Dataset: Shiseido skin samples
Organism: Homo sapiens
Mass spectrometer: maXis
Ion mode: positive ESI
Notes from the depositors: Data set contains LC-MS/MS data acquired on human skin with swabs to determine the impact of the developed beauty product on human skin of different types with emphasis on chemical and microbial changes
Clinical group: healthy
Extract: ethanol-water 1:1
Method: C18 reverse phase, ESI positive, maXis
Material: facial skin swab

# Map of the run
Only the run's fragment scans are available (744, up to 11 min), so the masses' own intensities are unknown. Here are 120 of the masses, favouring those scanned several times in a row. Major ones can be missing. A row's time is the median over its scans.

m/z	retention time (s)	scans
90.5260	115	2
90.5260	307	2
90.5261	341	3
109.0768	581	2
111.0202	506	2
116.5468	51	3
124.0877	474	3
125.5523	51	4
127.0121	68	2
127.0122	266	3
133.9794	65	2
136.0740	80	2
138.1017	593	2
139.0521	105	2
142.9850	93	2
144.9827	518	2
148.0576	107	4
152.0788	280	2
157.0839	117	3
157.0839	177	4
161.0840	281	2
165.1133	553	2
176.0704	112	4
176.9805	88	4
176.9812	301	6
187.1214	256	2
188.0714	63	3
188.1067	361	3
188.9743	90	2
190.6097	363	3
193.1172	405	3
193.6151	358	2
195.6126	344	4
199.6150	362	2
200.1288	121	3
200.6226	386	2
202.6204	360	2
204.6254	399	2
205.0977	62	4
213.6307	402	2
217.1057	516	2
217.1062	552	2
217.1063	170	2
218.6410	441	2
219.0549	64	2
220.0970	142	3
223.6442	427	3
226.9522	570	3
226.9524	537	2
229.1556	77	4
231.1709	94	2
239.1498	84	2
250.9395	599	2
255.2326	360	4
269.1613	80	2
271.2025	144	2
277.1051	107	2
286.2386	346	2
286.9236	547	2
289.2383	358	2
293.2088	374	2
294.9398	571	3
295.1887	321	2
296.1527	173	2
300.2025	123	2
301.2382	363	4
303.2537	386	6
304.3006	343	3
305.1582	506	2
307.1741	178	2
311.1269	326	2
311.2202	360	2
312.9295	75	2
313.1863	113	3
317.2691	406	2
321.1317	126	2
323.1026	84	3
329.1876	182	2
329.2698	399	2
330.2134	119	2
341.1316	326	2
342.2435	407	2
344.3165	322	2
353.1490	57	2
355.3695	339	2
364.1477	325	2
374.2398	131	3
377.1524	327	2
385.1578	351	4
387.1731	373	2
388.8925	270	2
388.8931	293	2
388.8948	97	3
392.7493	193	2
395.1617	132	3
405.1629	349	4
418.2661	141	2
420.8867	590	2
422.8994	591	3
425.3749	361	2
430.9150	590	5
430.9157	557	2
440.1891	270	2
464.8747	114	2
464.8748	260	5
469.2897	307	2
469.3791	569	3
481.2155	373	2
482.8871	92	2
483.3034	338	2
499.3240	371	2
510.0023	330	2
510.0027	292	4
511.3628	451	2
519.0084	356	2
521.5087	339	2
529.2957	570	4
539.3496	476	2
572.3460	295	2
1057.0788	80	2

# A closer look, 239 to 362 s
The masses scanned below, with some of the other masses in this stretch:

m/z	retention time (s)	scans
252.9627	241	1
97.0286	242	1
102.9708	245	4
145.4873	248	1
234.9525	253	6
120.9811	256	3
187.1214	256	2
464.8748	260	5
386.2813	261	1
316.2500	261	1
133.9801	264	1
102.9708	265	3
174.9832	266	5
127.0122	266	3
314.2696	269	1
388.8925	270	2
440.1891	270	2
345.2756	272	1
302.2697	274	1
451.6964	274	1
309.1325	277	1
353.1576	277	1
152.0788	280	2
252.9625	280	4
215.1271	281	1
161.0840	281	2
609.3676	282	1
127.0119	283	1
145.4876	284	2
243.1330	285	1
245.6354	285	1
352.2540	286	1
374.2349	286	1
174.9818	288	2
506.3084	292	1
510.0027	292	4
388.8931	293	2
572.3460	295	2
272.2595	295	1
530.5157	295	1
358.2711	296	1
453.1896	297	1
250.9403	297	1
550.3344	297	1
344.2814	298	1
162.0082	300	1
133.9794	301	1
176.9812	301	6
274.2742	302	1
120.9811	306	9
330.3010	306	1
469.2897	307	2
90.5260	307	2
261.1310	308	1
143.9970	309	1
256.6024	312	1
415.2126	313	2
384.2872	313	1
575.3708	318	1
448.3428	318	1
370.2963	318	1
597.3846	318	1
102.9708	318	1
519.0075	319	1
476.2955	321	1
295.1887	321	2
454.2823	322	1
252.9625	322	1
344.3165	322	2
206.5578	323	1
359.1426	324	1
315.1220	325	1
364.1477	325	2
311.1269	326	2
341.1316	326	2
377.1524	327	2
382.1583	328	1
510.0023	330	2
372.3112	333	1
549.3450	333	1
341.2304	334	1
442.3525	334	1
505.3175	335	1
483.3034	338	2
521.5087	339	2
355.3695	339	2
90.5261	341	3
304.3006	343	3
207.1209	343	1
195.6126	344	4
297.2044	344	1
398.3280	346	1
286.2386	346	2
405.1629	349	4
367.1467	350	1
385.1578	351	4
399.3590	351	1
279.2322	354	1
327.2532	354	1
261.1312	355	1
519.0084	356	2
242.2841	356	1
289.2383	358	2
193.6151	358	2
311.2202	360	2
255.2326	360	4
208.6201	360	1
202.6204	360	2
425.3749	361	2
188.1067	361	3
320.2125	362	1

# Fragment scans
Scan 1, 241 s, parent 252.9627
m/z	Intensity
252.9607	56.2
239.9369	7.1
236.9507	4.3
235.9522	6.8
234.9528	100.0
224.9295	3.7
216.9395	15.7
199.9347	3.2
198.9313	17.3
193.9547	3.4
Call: Reads as inorganic or metal-containing ion.

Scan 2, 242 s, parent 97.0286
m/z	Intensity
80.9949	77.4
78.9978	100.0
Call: Ion formula probably C5H5O2+. A better scan would help confirm this.

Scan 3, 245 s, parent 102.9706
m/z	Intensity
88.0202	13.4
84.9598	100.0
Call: Reads as inorganic or metal-containing ion. A better scan would help confirm this.

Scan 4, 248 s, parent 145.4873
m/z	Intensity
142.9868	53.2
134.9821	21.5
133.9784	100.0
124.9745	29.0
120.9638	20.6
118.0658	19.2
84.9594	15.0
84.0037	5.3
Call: Reads as inorganic or metal-containing ion.

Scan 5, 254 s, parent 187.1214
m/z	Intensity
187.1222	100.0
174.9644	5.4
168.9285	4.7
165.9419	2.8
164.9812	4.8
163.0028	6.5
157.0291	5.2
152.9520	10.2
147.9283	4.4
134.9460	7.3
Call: Ion formula probably C10H16N2Na+. This ion alone may not settle the call.

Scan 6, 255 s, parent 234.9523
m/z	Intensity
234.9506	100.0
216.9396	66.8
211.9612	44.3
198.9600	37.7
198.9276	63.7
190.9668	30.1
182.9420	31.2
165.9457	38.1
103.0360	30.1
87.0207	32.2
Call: Reads as inorganic or metal-containing ion. A better scan would help confirm this.

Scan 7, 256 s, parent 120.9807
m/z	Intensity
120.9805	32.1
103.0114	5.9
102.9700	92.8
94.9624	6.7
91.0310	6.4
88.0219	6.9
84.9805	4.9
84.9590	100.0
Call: Reads as calcium adduct ion (CaCH5O4+). A better scan would help confirm this.

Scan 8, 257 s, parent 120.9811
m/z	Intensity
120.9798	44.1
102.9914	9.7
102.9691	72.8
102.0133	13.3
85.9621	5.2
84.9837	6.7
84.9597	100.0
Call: Reads as calcium adduct ion (CaCH5O4+). A better scan would help confirm this.

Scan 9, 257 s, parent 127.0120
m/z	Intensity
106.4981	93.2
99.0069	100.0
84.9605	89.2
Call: Reads as inorganic or metal-containing ion. A better scan would help confirm this.

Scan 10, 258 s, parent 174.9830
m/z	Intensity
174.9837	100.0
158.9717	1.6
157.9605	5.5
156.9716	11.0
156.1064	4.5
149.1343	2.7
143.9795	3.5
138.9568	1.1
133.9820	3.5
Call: Reads as inorganic or metal-containing ion. A better scan would help confirm this.

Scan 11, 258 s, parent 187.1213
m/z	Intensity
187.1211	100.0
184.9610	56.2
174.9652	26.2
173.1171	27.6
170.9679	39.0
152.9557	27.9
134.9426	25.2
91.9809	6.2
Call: The ion is C10H16N2Na+. This ion alone may not settle the call. Some main peaks are unassigned, so the spectrum may be mixed.

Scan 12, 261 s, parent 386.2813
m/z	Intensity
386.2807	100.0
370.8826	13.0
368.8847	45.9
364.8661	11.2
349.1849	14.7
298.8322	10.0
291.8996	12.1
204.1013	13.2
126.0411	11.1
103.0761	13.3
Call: No confident formula. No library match.

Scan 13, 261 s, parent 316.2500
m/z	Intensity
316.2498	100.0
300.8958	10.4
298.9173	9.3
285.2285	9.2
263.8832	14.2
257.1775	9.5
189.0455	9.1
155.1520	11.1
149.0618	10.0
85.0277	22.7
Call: Ion formula probably C17H34NO4+. A better scan would help confirm this.

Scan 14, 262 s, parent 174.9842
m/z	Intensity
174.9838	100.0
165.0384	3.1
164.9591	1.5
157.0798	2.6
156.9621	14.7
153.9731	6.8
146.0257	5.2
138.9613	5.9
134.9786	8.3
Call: Reads as inorganic or metal-containing ion. A better scan would help confirm this.

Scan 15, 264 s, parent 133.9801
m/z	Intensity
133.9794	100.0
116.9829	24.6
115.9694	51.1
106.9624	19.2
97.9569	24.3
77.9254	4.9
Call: Reads as inorganic or metal-containing ion. A better scan would help confirm this.

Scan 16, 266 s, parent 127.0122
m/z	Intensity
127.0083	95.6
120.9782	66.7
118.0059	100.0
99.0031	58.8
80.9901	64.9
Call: Reads as inorganic or metal-containing ion. A better scan would help confirm this.

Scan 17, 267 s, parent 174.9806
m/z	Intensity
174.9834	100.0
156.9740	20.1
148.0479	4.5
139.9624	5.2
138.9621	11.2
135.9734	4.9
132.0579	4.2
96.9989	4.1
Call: Reads as inorganic or metal-containing ion. A better scan would help confirm this.

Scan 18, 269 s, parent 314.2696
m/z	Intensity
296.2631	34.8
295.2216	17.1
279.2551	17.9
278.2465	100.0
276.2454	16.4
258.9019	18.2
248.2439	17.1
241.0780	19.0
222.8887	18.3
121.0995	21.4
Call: Ion formula probably C18H36NO3+. Some main peaks are unassigned, so the spectrum may be mixed.

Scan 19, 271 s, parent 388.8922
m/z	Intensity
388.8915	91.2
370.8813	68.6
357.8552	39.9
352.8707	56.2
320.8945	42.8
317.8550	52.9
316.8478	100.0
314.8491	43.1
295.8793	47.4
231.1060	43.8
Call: Mass differences fit H2O to 370.8813, 2 H2O to 352.8707. No confident formula. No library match.

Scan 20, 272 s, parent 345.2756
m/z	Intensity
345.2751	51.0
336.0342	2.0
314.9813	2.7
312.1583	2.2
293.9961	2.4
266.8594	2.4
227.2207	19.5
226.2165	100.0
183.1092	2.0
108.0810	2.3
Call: Likely formula C18H36N2O4 ([M+H]+, ion C18H37N2O4+). A better scan would help confirm this.
Peak formulas, by exact mass: 226.2165 C14H28NO+ | 345.2751 C18H37N2O4+ (precursor)
Chance of each structure for C18H36N2O4 [M+H]+: 0.46 CCCCCCCCCCCC(=O)NCCN(CCO)CC(=O)O | 0.54 not listed

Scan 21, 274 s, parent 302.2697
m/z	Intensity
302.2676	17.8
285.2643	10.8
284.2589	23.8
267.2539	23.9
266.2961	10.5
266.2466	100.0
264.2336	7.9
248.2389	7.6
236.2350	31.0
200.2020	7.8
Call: A weak lead: SPB 17:1;O3, C17H35NO3, [M+H]+.
Peak formulas, by exact mass: 200.2020 C12H26NO+ | 236.2350 C16H30N+ | 248.2389 C17H30N+ | 266.2466 C17H32NO+ | 284.2589 C17H34NO2+ | 302.2676 C17H36NO3+ (precursor)

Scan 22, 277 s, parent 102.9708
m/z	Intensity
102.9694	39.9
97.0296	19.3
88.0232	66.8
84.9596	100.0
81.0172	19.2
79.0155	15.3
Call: Reads as inorganic or metal-containing ion. A better scan would help confirm this.

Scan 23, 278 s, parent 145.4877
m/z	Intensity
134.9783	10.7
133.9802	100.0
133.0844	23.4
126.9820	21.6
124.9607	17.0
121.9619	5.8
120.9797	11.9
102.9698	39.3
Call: Reads as inorganic or metal-containing ion. A better scan would help confirm this.

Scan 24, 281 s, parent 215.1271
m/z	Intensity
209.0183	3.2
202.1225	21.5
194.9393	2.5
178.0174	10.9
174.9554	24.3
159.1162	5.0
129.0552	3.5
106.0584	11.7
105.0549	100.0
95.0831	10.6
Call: Tentative formulas, best first: C11H19O4+ 0.41. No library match.

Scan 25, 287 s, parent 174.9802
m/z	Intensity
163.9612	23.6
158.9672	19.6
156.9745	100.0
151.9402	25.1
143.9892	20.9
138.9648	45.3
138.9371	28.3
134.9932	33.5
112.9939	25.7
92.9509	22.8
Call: Reads as inorganic or metal-containing ion. A better scan would help confirm this.

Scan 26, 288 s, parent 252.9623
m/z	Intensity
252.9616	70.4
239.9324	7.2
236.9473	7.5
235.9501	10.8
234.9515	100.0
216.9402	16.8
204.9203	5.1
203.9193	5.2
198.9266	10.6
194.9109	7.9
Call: Reads as inorganic or metal-containing ion.

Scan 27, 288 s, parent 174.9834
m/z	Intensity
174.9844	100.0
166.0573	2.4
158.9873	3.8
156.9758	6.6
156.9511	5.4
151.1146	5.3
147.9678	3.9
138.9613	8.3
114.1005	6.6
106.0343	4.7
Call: Reads as inorganic or metal-containing ion. A better scan would help confirm this.

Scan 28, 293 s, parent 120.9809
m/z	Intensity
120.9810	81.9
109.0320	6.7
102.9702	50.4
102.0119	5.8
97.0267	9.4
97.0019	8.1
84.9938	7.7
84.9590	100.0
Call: Reads as inorganic or metal-containing ion. A better scan would help confirm this.

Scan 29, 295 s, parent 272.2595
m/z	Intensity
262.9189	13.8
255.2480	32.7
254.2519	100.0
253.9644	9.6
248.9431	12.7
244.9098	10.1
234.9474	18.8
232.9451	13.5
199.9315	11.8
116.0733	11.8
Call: Ion formula probably C16H34NO2+. Some main peaks are unassigned, so the spectrum may be mixed.

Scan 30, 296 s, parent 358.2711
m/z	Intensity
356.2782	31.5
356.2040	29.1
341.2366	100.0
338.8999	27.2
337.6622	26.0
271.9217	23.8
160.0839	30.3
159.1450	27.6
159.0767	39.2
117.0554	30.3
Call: Ion formula probably C18H36N3O4+. A better scan would help confirm this. Some main peaks are unassigned, so the spectrum may be mixed.

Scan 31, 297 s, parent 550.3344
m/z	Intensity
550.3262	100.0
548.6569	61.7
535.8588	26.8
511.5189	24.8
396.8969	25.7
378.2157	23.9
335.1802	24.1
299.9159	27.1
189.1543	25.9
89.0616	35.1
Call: Fragments with one fitting formula: 89.0616 C4H9O2+. No confident formula. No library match.

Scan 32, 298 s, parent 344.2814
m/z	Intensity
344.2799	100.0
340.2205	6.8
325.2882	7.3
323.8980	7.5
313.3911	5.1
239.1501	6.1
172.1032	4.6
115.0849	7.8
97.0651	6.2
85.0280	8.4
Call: Ion formula probably C19H38NO4+. A better scan would help confirm this.

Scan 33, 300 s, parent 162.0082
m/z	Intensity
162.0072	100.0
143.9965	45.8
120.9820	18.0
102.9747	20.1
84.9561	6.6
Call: Reads as metal adduct ion.

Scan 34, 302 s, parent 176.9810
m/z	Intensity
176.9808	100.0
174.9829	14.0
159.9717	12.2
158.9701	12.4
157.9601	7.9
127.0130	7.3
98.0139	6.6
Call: Reads as inorganic or metal-containing ion. A better scan would help confirm this.

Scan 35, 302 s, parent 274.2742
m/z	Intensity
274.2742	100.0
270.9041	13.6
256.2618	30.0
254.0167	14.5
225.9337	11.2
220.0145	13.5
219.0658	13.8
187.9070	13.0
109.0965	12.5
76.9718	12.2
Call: Ion formula probably C16H36NO2+.

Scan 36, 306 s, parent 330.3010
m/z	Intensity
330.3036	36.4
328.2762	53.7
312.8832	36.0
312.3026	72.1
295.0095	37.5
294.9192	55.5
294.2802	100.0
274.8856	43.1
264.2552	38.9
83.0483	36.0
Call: Ion formula probably C19H40NO3+. Some main peaks are unassigned, so the spectrum may be mixed.

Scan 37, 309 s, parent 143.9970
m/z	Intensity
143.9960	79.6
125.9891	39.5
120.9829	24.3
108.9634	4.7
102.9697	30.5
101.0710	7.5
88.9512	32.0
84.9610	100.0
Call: Reads as inorganic or metal-containing ion.

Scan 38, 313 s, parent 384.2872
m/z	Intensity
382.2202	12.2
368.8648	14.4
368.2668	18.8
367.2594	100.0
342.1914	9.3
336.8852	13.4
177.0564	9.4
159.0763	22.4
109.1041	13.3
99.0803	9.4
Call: Probably FA 14:1 amide of citrulline, C20H37N3O4, as [M+H]+. A better scan would help confirm this.
Peak formulas, by exact mass: 99.0803 C6H11O+ | 159.0763 C6H11N2O3+ | 177.0564 C10H9O3+ | 367.2594 C20H35N2O4+

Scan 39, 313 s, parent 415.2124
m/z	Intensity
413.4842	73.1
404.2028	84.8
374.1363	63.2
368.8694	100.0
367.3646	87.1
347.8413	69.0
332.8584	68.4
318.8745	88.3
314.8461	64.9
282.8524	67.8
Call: Ion formula probably C24H31O6+. A better scan would help confirm this. Some main peaks are unassigned, so the spectrum may be mixed.

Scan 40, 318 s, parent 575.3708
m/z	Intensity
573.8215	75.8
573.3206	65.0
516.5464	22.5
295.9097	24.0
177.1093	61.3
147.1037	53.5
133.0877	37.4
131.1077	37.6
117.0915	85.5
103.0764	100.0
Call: No confident formula. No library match.

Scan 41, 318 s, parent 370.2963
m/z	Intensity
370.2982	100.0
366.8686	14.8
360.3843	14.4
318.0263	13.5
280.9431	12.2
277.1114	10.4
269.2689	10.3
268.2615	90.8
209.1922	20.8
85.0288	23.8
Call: Ion formula probably C21H40NO4+.
Peak formulas, by exact mass: 85.0288 C4H5O2+ | 209.1922 C14H25O+ | 268.2615 C17H34NO+ | 370.2982 C21H40NO4+ (precursor)

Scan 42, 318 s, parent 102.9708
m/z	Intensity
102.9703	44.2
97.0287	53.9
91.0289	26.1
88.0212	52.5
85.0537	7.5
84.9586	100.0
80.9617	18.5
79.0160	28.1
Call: Reads as inorganic or metal-containing ion. A better scan would help confirm this.

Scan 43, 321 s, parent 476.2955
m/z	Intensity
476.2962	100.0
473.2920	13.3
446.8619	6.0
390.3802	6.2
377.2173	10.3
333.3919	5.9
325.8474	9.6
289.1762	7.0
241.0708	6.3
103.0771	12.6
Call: Fragments with one fitting formula: 103.0771 C5H11O2+. No confident formula. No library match.

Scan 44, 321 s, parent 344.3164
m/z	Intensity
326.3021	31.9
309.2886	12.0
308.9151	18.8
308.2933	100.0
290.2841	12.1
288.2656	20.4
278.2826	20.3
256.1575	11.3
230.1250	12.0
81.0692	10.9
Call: A weak lead: Cer 20:0;O2, C20H41NO3, [M+H]+.
Peak formulas, by exact mass: 81.0692 C6H9+ | 278.2826 C19H36N+ | 290.2841 C20H36N+ | 308.2933 C20H38NO+ | 326.3021 C20H40NO2+

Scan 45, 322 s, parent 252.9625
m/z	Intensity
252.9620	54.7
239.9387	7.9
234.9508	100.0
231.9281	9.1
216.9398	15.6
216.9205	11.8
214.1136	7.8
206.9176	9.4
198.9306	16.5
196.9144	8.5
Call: Reads as inorganic or metal-containing ion. A better scan would help confirm this.

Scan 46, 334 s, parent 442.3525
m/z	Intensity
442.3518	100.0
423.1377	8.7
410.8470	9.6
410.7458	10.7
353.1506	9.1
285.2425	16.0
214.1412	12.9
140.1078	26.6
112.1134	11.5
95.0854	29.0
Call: Ion formula probably C25H48NO5+.

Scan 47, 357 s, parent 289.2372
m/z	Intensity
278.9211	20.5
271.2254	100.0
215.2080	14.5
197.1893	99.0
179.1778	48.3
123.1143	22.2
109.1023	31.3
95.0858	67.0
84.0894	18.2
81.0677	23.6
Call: Likely formula C16H32O4 ([M+H]+, ion C16H33O4+). A better scan would help confirm this.
Peak formulas, by exact mass: 95.0858 C7H11+ | 109.1023 C8H13+ | 179.1778 C13H23+ | 197.1893 C13H25O+ | 271.2254 C16H31O3+

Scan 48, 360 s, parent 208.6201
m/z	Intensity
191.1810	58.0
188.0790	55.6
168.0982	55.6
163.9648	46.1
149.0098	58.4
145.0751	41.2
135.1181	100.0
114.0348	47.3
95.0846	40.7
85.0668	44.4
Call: No confident formula. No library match.

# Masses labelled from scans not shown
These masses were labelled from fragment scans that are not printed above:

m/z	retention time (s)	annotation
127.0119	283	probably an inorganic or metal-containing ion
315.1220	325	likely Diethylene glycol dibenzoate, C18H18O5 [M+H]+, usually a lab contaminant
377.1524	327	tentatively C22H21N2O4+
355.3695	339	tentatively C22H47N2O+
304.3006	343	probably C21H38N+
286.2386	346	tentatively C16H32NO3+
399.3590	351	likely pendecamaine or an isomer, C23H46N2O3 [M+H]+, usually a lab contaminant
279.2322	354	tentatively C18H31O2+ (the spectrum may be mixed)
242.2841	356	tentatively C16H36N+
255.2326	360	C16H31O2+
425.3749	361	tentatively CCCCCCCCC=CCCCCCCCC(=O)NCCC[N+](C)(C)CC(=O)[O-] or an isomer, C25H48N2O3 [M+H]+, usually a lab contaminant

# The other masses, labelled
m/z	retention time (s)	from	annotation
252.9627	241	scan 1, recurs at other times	probably an inorganic or metal-containing ion (perhaps background, or a peak's tail)
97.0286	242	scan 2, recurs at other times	tentatively C5H5O2+ (perhaps background, or a peak's tail)
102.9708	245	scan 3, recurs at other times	probably an inorganic or metal-containing ion (perhaps background, or a peak's tail)
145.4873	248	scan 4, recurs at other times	probably an inorganic or metal-containing ion (perhaps background, or a peak's tail)
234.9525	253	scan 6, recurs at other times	probably an inorganic or metal-containing ion (perhaps background, or a peak's tail)
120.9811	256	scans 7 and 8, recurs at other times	probably a calcium adduct ion (perhaps background, or a peak's tail)
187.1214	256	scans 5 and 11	tentatively C10H16N2Na+
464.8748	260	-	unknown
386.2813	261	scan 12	unknown
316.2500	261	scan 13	tentatively C17H34NO4+
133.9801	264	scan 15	probably an inorganic or metal-containing ion
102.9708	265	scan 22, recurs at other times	probably an inorganic or metal-containing ion (perhaps background, or a peak's tail)
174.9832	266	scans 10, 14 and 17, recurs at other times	probably an inorganic or metal-containing ion (perhaps background, or a peak's tail)
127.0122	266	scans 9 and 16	probably an inorganic or metal-containing ion
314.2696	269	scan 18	tentatively C18H36NO3+ (the spectrum may be mixed)
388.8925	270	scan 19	unknown
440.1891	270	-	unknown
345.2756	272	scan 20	probably C18H36N2O4 [M+H]+
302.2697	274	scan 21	tentatively SPB 17:1;O3, C17H35NO3 [M+H]+
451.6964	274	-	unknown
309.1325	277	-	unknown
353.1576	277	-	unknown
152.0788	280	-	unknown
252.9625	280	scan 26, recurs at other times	probably an inorganic or metal-containing ion (perhaps background, or a peak's tail)
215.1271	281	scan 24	unknown
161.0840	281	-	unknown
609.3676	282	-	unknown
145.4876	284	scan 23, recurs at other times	probably an inorganic or metal-containing ion (perhaps background, or a peak's tail)
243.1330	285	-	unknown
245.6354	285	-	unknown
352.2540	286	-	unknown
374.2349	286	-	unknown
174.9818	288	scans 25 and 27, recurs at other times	probably an inorganic or metal-containing ion (perhaps background, or a peak's tail)
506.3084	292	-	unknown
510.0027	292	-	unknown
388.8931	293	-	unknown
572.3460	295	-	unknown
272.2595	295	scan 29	tentatively C16H34NO2+ (the spectrum may be mixed)
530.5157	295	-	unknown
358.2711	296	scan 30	tentatively C18H36N3O4+ (the spectrum may be mixed)
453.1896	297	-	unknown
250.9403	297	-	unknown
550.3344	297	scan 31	unknown
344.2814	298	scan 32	tentatively C19H38NO4+
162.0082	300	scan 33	probably a metal adduct ion
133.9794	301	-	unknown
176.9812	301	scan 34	probably an inorganic or metal-containing ion
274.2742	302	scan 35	tentatively C16H36NO2+
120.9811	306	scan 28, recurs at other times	probably an inorganic or metal-containing ion (perhaps background, or a peak's tail)
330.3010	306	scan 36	tentatively C19H40NO3+ (the spectrum may be mixed)
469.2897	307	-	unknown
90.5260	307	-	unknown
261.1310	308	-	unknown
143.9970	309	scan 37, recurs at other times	probably an inorganic or metal-containing ion (perhaps background, or a peak's tail)
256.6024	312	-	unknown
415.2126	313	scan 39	tentatively C24H31O6+ (the spectrum may be mixed)
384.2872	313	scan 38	likely FA 14:1 amide of citrulline, C20H37N3O4 [M+H]+
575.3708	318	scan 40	unknown
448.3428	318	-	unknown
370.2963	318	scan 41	tentatively C21H40NO4+
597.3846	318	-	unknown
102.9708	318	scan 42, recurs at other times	probably an inorganic or metal-containing ion (perhaps background, or a peak's tail)
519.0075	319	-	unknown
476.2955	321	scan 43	unknown
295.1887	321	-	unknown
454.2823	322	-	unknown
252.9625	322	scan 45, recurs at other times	probably an inorganic or metal-containing ion (perhaps background, or a peak's tail)
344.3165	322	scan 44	tentatively Cer 20:0;O2, C20H41NO3 [M+H]+
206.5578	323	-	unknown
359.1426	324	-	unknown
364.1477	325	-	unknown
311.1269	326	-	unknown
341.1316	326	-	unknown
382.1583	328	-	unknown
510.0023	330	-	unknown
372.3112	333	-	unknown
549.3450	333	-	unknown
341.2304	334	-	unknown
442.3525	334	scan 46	tentatively C25H48NO5+
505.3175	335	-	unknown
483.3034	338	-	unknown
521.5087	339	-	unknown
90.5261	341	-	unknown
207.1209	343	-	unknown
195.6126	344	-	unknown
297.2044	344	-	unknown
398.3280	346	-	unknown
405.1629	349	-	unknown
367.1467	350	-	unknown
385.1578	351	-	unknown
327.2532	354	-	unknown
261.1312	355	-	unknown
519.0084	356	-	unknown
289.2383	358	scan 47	probably C16H32O4 [M+H]+
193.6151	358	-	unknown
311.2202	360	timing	probably [M+Na]+ of the molecule that gives 289.2383 (C16H32O4)
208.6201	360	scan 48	unknown
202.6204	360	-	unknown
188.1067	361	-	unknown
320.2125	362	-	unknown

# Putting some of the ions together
- At 358 s, 2 masses probably come from one molecule, C16H32O4: 289.2383 [M+H]+ and 311.2202 [M+Na]+.